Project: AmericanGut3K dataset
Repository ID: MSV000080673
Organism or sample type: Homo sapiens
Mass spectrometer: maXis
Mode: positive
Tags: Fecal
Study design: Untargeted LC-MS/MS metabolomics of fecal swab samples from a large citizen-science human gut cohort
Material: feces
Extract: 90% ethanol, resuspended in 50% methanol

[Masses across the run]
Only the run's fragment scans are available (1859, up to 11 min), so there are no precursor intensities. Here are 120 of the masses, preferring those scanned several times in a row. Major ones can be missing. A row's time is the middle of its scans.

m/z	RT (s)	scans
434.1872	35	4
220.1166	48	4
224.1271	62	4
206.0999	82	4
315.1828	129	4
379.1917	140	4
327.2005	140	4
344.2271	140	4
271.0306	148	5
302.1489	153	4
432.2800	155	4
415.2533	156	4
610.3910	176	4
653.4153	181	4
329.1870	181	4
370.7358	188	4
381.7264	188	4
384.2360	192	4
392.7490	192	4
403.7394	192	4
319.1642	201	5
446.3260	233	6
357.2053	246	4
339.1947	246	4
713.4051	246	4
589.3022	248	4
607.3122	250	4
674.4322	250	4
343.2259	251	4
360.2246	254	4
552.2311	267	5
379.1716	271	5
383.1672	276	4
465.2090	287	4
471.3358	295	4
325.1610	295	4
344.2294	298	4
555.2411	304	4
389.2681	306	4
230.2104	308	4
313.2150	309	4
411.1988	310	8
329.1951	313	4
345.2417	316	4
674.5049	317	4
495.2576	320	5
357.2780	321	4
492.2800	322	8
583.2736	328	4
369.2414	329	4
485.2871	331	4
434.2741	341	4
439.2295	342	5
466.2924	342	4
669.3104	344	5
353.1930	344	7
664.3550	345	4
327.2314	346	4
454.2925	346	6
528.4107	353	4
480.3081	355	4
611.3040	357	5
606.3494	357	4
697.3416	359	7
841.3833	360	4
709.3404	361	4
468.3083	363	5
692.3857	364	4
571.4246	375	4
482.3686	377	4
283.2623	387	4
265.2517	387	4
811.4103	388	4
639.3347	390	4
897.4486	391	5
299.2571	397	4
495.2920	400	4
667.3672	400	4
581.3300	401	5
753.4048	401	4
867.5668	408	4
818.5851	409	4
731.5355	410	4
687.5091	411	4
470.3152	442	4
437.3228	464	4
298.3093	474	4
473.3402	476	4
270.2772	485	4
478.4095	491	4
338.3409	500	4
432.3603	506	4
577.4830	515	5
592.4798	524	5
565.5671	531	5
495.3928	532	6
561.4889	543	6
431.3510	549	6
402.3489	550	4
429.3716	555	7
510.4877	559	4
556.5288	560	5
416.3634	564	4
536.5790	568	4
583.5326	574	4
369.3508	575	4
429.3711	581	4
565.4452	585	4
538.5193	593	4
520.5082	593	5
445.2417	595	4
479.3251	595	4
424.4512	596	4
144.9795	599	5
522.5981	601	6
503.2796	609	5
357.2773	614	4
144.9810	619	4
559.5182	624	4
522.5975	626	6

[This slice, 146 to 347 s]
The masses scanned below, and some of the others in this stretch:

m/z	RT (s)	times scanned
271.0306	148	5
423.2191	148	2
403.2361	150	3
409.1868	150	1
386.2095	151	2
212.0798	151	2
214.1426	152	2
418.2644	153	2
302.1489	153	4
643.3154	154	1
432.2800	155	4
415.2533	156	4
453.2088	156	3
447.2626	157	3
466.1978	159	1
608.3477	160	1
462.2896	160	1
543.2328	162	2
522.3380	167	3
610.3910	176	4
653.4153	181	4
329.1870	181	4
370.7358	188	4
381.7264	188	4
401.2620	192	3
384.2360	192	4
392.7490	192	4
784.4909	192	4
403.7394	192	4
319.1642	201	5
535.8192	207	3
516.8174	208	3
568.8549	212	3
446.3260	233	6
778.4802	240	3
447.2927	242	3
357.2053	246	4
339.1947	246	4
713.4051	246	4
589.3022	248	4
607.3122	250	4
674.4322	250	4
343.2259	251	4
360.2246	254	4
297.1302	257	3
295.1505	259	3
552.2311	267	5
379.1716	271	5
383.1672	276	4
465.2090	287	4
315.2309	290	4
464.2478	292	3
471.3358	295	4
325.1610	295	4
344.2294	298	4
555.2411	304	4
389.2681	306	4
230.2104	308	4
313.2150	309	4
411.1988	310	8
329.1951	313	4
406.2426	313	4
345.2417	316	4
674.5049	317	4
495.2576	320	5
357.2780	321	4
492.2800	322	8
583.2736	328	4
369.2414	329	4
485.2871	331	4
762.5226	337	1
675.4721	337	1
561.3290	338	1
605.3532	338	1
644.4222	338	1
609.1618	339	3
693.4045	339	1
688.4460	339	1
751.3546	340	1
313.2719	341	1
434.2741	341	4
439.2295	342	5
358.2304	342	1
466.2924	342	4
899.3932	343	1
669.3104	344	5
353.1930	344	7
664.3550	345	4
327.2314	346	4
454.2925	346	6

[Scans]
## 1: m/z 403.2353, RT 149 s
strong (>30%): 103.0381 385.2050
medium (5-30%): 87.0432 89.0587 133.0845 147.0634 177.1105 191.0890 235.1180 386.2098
Probably not a sample metabolite as such: magnesium adduct ion, MgC14H36N4O6Na+. Estimated probability 0.73.

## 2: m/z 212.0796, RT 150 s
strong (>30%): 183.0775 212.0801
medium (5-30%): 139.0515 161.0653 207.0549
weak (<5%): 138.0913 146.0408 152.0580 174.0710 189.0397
Losses from the precursor: C2H4O2 to 152.0580. Fragments with one fitting formula: 138.0913 C8H12NO+.

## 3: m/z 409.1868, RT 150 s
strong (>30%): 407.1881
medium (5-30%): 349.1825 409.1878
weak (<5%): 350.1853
Ion formula probably C22H25N4O4+. This scan alone may not settle the call. Some main peaks are unassigned, so the spectrum may be mixed.

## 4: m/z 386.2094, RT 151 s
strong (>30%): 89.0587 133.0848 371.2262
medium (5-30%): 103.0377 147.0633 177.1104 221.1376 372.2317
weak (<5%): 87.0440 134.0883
Probably not a sample metabolite as such: magnesium adduct ion, MgC13H34N2O9+. Estimated probability 0.74.

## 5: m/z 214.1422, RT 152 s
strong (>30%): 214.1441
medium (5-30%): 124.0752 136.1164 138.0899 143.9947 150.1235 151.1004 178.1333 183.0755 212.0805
Composition C11H20NO3+; not identified further. This scan alone may not settle the call.

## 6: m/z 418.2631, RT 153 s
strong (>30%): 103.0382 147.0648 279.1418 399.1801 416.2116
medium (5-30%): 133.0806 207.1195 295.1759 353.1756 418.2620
Fragments with one fitting formula: 103.0382 C4H7O3+.

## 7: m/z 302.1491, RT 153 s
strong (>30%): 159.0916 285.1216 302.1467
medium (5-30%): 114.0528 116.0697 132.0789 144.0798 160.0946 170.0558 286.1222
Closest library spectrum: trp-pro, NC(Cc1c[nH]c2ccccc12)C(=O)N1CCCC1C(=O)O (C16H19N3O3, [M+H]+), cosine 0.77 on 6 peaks; too weak to name it. Formula candidates: C16H20N3O3+, score 0.92. If right, neutral C16H19N3O3, [M+H]+. If C16H20N3O3+: assigned ions: 285.1216 C16H17N2O3+, 170.0558 C6H8N3O3+, 159.0916 C10H11N2+, 144.0798 C10H10N+, 116.0697 C5H10NO2+. Losses from the precursor: NH3 to 285.1216.

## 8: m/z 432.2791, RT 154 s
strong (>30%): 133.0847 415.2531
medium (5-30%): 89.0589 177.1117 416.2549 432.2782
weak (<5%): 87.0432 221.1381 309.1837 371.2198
[M+NH4]+ of C18H38O10, probably Nonaethylene glycol, OCCOCCOCCOCCOCCOCCOCCOCCOCCO. Estimated probability 0.87. Class: Organooxygen compounds.
Annotated peaks:
89.0589: C4H9O2+
133.0847: C6H13O3+
415.2531: C18H39O10+
432.2782: C18H42NO10+ (precursor)
Candidates for C18H38O10 [M+NH4]+, with the chance of each:
Nonaethylene glycol, OCCOCCOCCOCCOCCOCCOCCOCCOCCO: 87%
not listed: 13%

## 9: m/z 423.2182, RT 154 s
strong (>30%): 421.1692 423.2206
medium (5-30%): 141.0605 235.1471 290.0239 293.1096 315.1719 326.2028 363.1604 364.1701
Ion formula probably C26H32ClN2O+. This scan alone may not settle the call.

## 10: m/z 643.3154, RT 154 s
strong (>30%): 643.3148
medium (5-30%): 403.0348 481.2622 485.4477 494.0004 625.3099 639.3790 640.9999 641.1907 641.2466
Ion formula probably C26H52NaO16+. This scan alone may not settle the call.

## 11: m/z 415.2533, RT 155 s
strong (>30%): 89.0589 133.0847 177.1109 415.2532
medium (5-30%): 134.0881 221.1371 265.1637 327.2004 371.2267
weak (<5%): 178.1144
Appears at about the same time as scan 8, and the two masses fit one molecule, C18H38O10, as [M+NH4]+ there and [M+H]+ here. Putatively Nonaethylene glycol (C18H38O10, [M+H]+): C(COCCOCCOCCOCCOCCOCCOCCO)OCCO Regioisomers cannot be ruled out by MS2. Compound class: Organic oxygen compounds > Organooxygen compounds.
Annotated peaks:
89.0589: C4H9O2+
133.0847: C6H13O3+
221.1371: C10H21O5+
265.1637: C12H25O6+
327.2004: C14H31O8+
371.2267: C16H35O9+
415.2532: C18H39O10+ (precursor)

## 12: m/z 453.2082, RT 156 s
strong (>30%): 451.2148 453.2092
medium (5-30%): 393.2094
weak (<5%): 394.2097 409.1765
Comes out with scan 8, and the two masses fit one molecule, C18H38O10, as [M+NH4]+ there and [M+K]+ here. The ion is then C18H38KO10+.

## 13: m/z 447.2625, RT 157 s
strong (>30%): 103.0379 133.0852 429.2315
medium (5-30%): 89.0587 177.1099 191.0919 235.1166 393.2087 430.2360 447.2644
Fragments with one fitting formula: 103.0379 C4H7O3+, 89.0587 C4H9O2+.

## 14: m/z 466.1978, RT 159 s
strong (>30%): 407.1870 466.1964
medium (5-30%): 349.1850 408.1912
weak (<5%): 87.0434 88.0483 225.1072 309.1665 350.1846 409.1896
Ion formula probably C25H28N3O6+.

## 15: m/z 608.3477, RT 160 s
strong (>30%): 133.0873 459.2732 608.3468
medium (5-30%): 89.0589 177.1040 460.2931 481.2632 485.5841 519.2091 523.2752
Composition C25H54NO15+; not identified further. This scan alone may not settle the call.

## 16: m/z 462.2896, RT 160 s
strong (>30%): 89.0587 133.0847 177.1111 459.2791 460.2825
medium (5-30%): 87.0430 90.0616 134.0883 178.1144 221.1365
Ion C19H44NO11+, likely [M+NH4]+ of C19H40O11; structure open. This scan alone may not settle the call. Estimated probability 0.86.
Annotated peaks:
87.0430: C4H7O2+
89.0587: C4H9O2+
133.0847: C6H13O3+
221.1365: C10H21O5+
Candidates for C19H40O11 [M+NH4]+, with the chance of each:
OCCOCCOCCOCCOCCOCCOCCOCCOCCOCO: 23%
COC(O)COCCOCCOCCOCCOCCOCCOCCOCCO: 3%
not listed: 74%

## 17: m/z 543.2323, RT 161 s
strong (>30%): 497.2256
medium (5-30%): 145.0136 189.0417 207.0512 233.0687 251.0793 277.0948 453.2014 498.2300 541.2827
Losses from the precursor: CH2O2 to 497.2256. Fragments with one fitting formula: 145.0136 C5H5O5+.

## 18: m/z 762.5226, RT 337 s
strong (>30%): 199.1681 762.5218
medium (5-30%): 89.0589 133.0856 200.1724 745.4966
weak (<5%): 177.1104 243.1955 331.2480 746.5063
[M+NH4]+ of C36H72O15, probably CCCCCCCCCC(=O)OCCOCCOCCOCCOCCOCCOCCOCCOCCOCCOCCOCCOCCO. Estimated probability 0.73. Class: Fatty Acyls.
Annotated peaks:
89.0589: C4H9O2+
133.0856: C6H13O3+
199.1681: C12H23O2+
745.4966: C36H73O15+
762.5218: C36H76NO15+ (precursor)
Candidates for C36H72O15 [M+NH4]+, with the chance of each:
CCCCCCCCCC(=O)OCCOCCOCCOCCOCCOCCOCCOCCOCCOCCOCCOCCOCCO: 73%
not listed: 27%

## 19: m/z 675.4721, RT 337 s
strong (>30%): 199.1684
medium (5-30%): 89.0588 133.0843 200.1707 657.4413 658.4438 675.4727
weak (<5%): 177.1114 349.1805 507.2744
[M+NH4]+ of C32H64O13, probably CCCCCCCCCC(=O)OCCOCCOCCOCCOCCOCCOCCOCCOCCOCCOCCO. Estimated probability 0.70. Class: Fatty Acyls. What was isolated is the M+1 isotope of that ion.

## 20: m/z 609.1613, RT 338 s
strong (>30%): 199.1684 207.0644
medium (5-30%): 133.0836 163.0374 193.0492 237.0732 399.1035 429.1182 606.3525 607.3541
Composition C31H29O13+; not identified further. This scan alone may not settle the call.

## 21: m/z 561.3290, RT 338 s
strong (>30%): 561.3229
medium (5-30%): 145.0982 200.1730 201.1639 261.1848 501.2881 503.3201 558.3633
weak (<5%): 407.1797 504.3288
Not annotated.

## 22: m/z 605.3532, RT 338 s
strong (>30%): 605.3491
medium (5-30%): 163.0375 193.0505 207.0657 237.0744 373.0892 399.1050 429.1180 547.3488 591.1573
Ion formula probably C28H54NaO12+. This scan alone may not settle the call.

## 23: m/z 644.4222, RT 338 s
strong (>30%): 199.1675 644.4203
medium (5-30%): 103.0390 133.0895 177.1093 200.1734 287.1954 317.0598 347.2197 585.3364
Ion formula probably C30H62NO13+. Estimated probability 0.60.
Annotated peaks:
103.0390: C4H7O3+
199.1675: C12H23O2+
347.2197: C21H31O4+
644.4203: C30H62NO13+ (precursor)

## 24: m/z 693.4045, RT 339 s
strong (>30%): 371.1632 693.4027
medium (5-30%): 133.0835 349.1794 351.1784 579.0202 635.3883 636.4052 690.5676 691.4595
Ion formula probably C32H62NaO14+. This ion alone may not settle the call.

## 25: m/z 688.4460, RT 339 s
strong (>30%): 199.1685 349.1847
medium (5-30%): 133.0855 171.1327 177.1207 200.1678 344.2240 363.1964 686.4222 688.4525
Ion formula probably C32H66NO14+. This scan alone may not settle the call. Estimated probability 0.78.
Annotated peaks:
133.0855: C6H13O3+
199.1685: C12H23O2+
349.1847: C16H29O8+
363.1964: C24H27O3+
688.4525: C32H66NO14+ (precursor)

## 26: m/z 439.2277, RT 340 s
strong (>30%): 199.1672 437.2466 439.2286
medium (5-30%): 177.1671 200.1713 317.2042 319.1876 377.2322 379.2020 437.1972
Ion formula probably C21H36NaO8+. This scan alone may not settle the call.

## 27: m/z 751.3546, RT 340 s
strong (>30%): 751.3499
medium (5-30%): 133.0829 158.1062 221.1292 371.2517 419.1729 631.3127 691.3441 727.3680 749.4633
Ion formula probably C36H56NaO15+. This scan alone may not settle the call.

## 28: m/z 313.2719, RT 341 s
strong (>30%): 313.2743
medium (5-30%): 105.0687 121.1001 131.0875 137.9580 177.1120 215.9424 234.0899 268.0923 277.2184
Ion formula probably C19H37O3+. This scan alone may not settle the call.

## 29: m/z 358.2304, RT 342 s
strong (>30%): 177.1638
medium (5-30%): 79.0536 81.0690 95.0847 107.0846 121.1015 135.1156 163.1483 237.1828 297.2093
Fragments with one fitting formula: 163.1483 C12H19+, 121.1015 C9H13+, 107.0846 C8H11+, 95.0847 C7H11+, 81.0690 C6H9+, 79.0536 C6H7+.

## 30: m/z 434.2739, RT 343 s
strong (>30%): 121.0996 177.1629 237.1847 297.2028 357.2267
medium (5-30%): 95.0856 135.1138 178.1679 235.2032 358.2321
Ion C21H40NO8+, likely [M+NH4]+ of C21H36O8; structure open. This scan alone may not settle the call. Estimated probability 0.70.
Annotated peaks:
95.0856: C7H11+
177.1629: C13H21+
237.1847: C15H25O2+
357.2267: C19H33O6+
Candidates for C21H36O8 [M+NH4]+, with the chance of each:
CC(=CCCC(C)OC1OC(CO)C(O)C(O)C1O)CCC1CC(=O)OC1(C)C: 12%
not listed: 88%

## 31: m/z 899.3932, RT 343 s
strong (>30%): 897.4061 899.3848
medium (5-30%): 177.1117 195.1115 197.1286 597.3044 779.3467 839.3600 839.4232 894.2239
Ion formula probably C41H64NaO20+. This scan alone may not settle the call.

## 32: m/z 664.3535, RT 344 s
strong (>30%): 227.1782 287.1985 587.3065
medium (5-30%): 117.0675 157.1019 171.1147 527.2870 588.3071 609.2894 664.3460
Ion formula probably C31H54NO14+. This ion alone may not settle the call. Estimated probability 0.75.
Annotated peaks:
157.1019: C12H13+
227.1782: C17H23+
287.1985: C19H27O2+
587.3065: C29H47O12+
664.3460: C31H54NO14+ (precursor)

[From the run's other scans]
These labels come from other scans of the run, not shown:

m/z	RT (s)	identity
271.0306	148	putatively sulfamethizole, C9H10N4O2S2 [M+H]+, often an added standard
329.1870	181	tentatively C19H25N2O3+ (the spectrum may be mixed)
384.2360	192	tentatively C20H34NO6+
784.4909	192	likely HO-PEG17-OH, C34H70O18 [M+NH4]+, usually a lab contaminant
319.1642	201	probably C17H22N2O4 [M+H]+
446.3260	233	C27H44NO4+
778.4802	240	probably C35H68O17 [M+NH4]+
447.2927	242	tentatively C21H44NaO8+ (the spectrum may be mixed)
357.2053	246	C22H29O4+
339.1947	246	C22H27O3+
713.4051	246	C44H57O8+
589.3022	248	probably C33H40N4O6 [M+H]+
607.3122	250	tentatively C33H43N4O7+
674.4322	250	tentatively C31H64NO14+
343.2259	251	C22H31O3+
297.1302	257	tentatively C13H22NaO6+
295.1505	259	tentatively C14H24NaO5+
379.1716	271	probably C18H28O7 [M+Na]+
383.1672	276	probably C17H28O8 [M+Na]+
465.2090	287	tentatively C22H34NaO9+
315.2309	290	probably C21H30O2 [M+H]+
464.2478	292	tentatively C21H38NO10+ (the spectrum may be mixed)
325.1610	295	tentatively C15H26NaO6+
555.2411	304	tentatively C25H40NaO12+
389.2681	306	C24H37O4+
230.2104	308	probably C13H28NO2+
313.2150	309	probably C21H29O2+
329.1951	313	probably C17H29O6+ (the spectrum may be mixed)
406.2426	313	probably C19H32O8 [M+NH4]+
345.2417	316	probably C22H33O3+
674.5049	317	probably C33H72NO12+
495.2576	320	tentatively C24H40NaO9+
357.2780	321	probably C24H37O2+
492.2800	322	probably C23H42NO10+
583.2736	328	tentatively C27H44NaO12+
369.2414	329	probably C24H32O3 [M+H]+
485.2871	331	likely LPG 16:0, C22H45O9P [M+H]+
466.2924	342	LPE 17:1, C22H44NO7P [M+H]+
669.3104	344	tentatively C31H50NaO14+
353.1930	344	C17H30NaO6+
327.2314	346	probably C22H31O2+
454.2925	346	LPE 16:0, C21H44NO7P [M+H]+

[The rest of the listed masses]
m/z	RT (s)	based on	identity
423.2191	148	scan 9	tentatively C26H32ClN2O+
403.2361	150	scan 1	probably a magnesium adduct ion
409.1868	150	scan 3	tentatively C22H25N4O4+ (the spectrum may be mixed)
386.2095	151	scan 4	probably a magnesium adduct ion, in a PEG-type series, so probably a contaminant
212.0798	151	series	likely an ethoxylated polymer, in a series with steps of C2H4O
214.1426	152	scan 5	probably C11H20NO3+
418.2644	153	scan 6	unlabelled
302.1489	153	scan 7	unlabelled
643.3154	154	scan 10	tentatively C26H52NaO16+
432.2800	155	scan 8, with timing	probably [M+NH4]+ of the molecule that gives 415.2533 (putatively Nonaethylene glycol), usually a lab contaminant
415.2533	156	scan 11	putatively Nonaethylene glycol, C18H38O10 [M+H]+, usually a lab contaminant
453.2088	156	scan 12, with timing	probably [M+K]+ of the molecule that gives 415.2533 (putatively Nonaethylene glycol), usually a lab contaminant
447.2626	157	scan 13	unlabelled
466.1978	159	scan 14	tentatively C25H28N3O6+
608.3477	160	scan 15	probably C25H54NO15+
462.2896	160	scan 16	probably C19H40O11 [M+NH4]+
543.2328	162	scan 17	unlabelled
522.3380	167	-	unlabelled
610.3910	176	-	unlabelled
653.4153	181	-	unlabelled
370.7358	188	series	likely an ethoxylated polymer, in a series with steps of C2H4O
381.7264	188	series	likely an ethoxylated polymer, in a series with steps of C2H4O
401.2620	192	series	likely an ethoxylated polymer, in a series with steps of C2H4O
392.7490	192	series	likely an ethoxylated polymer, in a series with steps of C2H4O
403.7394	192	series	likely an ethoxylated polymer, in a series with steps of C2H4O
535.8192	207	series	likely an ethoxylated polymer, in a series with steps of C2H4O
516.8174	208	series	likely an ethoxylated polymer, in a series with steps of C2H4O
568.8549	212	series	likely an ethoxylated polymer, in a series with steps of C2H4O
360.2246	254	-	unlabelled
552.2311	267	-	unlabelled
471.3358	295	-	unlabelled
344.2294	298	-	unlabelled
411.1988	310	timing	probably [M+Na]+ of the molecule that gives 406.2426 (C19H32O8)
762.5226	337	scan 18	likely CCCCCCCCCC(=O)OCCOCCOCCOCCOCCOCCOCCOCCOCCOCCOCCOCCOCCO, C36H72O15 [M+NH4]+, usually a lab contaminant
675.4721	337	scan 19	perhaps an isotope peak of C32H68NO13+
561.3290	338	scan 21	unlabelled
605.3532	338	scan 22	tentatively C28H54NaO12+
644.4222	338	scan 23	tentatively C30H62NO13+
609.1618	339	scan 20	probably C31H29O13+
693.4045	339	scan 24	tentatively C32H62NaO14+
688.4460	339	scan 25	tentatively C32H66NO14+
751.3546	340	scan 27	tentatively C36H56NaO15+
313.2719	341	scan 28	tentatively C19H37O3+
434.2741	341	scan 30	probably C21H36O8 [M+NH4]+
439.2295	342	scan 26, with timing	probably [M+Na]+ of the molecule that gives 434.2741 (C21H36O8)
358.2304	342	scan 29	unlabelled
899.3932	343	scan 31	tentatively C41H64NaO20+
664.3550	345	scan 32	tentatively C31H54NO14+

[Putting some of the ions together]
- At 156 s, 3 masses probably come from one molecule, putatively Nonaethylene glycol (C18H38O10), usually a lab contaminant: 415.2533 [M+H]+, 432.2800 [M+NH4]+ and 453.2088 [M+K]+.
- At 313 s, 2 masses probably come from one molecule, C19H32O8: 406.2426 [M+NH4]+ and 411.1988 [M+Na]+.
- At 341 s, 2 masses probably come from one molecule, C21H36O8: 434.2741 [M+NH4]+ and 439.2295 [M+Na]+.